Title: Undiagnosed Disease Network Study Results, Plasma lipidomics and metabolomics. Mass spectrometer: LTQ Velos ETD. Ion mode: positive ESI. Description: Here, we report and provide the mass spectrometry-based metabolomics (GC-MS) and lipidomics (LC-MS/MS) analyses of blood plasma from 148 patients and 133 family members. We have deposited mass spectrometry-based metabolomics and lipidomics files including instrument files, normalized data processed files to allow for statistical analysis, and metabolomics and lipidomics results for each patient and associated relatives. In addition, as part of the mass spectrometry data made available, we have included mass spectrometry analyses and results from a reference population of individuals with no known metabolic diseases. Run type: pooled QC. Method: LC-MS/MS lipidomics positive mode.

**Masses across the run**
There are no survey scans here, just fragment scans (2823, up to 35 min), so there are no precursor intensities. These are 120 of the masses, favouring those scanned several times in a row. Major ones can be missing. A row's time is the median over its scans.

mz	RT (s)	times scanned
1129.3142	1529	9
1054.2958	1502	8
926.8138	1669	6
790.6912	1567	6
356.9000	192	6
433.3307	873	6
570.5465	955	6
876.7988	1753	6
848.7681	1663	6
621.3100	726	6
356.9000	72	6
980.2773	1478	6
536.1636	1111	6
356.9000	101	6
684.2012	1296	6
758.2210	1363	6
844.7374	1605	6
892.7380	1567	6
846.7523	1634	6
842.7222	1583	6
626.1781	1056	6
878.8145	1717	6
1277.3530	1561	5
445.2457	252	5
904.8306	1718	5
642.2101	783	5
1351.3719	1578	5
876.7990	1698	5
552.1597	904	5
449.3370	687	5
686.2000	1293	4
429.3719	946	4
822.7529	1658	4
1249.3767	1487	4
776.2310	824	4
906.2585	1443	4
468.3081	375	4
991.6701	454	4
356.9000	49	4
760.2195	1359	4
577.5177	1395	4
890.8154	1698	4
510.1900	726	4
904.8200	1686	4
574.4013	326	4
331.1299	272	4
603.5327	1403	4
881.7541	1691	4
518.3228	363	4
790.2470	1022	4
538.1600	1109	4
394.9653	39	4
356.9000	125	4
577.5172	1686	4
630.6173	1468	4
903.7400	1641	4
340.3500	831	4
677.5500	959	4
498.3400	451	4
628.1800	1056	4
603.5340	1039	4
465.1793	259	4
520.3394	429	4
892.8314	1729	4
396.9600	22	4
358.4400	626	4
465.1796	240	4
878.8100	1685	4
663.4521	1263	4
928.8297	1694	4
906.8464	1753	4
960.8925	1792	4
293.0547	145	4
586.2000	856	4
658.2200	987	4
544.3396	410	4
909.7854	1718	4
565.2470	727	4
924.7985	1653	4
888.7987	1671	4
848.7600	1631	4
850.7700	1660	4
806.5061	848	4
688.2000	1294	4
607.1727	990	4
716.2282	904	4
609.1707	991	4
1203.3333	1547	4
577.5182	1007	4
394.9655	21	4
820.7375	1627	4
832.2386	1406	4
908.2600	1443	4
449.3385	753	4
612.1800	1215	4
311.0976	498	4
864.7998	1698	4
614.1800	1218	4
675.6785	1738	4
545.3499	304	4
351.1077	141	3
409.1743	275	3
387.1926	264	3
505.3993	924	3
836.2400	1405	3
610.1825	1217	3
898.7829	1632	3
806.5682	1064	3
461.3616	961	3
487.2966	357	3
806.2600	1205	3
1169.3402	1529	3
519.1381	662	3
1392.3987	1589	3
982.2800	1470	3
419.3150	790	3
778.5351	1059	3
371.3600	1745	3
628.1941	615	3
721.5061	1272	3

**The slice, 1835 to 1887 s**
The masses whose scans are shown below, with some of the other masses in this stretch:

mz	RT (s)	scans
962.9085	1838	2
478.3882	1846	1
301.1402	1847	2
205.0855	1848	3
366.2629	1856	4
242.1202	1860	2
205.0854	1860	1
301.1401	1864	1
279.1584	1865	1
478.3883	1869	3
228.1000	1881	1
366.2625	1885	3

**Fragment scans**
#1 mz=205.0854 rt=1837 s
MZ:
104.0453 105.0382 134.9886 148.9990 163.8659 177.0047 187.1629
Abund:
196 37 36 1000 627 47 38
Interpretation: Tentative composition C12H13O3+. A better scan would help confirm this. Some main peaks are unassigned, so the spectrum may be mixed.

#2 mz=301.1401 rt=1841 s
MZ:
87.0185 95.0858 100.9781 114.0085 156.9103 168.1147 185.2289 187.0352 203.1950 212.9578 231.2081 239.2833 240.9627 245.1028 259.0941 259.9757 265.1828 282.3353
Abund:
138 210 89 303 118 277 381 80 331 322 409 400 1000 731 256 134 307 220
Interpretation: Tentative composition C16H22NaO4+. A better scan would help confirm this. Some main peaks are unassigned, so the spectrum may be mixed.

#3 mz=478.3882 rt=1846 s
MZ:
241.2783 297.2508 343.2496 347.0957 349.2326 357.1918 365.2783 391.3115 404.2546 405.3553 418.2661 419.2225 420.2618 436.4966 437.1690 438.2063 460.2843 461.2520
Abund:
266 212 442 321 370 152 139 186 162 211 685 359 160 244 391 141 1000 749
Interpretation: Tentative composition C29H52NO4+. Some main peaks are unassigned, so the spectrum may be mixed.

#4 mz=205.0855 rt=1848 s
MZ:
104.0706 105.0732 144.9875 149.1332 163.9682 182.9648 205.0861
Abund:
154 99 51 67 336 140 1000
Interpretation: Tentative composition C12H13O3+. A better scan would help confirm this.

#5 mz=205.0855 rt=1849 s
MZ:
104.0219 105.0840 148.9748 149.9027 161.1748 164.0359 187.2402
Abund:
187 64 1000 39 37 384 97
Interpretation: Tentative composition C12H13O3+. A better scan would help confirm this. Some main peaks are unassigned, so the spectrum may be mixed.

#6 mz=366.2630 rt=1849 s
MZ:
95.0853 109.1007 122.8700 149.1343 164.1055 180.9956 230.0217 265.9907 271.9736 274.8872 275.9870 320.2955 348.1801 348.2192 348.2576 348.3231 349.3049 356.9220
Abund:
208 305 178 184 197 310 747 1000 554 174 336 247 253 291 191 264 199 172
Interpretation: Tentative composition C21H36NO4+. A better scan would help confirm this.

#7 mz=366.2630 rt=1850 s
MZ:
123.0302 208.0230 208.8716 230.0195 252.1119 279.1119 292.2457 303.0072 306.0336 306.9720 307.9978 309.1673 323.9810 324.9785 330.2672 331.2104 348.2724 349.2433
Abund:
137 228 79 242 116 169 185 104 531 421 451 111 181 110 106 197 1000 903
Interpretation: Tentative composition C21H36NO4+. Some main peaks are unassigned, so the spectrum may be mixed.

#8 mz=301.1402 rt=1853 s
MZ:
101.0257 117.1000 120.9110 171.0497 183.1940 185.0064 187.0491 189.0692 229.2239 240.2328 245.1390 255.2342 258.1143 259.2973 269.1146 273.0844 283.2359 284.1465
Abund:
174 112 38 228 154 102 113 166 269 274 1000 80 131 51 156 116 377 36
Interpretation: Tentative composition C16H22NaO4+. A better scan would help confirm this. Some main peaks are unassigned, so the spectrum may be mixed.

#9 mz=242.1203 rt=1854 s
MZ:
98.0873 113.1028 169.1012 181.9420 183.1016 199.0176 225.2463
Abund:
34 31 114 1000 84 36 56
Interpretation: Tentative composition C12H20NO2S+. A better scan would help confirm this. Some main peaks are unassigned, so the spectrum may be mixed.

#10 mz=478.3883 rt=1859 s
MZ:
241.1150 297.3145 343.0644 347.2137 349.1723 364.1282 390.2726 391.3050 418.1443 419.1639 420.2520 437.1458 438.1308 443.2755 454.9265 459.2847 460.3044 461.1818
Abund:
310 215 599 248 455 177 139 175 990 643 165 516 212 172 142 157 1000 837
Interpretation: Tentative composition C29H52NO4+. Some main peaks are unassigned, so the spectrum may be mixed.

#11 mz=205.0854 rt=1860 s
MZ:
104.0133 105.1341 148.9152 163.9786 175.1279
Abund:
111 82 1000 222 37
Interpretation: Tentative composition C12H13O3+. A better scan would help confirm this. Some main peaks are unassigned, so the spectrum may be mixed.

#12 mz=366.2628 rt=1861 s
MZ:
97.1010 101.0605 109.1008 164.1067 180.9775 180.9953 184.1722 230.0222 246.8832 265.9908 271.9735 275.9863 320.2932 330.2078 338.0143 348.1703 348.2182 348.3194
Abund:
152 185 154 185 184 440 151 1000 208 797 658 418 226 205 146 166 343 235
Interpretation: Tentative composition C21H36NO4+. A better scan would help confirm this.

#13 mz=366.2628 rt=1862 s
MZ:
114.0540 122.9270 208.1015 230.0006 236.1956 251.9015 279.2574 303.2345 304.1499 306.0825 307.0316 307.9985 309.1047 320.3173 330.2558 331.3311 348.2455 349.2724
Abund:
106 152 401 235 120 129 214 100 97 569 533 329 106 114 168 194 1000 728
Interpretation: Tentative composition C21H36NO4+. A better scan would help confirm this. Some main peaks are unassigned, so the spectrum may be mixed.

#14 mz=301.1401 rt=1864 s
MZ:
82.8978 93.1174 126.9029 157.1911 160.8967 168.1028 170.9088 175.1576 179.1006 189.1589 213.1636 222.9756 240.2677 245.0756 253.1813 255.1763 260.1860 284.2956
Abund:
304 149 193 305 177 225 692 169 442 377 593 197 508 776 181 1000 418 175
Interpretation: Tentative composition C16H22NaO4+. A better scan would help confirm this. Some main peaks are unassigned, so the spectrum may be mixed.

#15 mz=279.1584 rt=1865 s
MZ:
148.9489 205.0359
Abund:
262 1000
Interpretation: Tentative composition C16H23O4+. Some main peaks are unassigned, so the spectrum may be mixed.

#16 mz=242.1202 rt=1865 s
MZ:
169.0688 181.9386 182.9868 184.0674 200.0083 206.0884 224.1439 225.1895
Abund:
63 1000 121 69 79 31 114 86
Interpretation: Tentative composition C12H20NO2S+. A better scan would help confirm this. Some main peaks are unassigned, so the spectrum may be mixed.

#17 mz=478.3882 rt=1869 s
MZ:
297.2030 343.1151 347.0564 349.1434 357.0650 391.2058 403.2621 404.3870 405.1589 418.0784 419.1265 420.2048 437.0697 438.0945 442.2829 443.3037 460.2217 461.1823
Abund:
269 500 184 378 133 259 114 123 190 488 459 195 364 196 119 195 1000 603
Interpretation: Tentative composition C29H52NO4+. Some main peaks are unassigned, so the spectrum may be mixed.

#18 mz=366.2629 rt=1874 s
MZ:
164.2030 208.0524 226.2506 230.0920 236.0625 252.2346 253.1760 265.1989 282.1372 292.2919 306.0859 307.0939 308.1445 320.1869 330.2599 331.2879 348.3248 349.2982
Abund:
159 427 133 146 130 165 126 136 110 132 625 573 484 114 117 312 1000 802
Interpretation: Tentative composition C21H36NO4+. Some main peaks are unassigned, so the spectrum may be mixed.

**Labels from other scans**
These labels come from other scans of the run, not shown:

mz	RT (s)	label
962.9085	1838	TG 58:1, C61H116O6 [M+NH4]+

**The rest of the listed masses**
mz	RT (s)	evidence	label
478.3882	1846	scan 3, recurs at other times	tentatively C29H52NO4+ (the spectrum may be mixed) (perhaps background, or a peak's tail)
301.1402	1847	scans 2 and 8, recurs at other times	tentatively C16H22NaO4+ (the spectrum may be mixed) (perhaps background, or a peak's tail)
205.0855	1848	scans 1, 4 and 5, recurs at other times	tentatively C12H13O3+ (the spectrum may be mixed) (perhaps background, or a peak's tail)
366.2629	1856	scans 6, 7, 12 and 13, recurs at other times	tentatively C21H36NO4+ (perhaps background, or a peak's tail)
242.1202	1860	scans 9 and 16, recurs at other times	tentatively C12H20NO2S+ (the spectrum may be mixed) (perhaps background, or a peak's tail)
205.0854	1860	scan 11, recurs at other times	tentatively C12H13O3+ (the spectrum may be mixed) (perhaps background, or a peak's tail)
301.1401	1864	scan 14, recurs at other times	tentatively C16H22NaO4+ (the spectrum may be mixed) (perhaps background, or a peak's tail)
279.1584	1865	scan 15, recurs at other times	tentatively C16H23O4+ (the spectrum may be mixed) (perhaps background, or a peak's tail)
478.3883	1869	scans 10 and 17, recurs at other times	tentatively C29H52NO4+ (the spectrum may be mixed) (perhaps background, or a peak's tail)
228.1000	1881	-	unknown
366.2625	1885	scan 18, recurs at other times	tentatively C21H36NO4+ (the spectrum may be mixed) (perhaps background, or a peak's tail)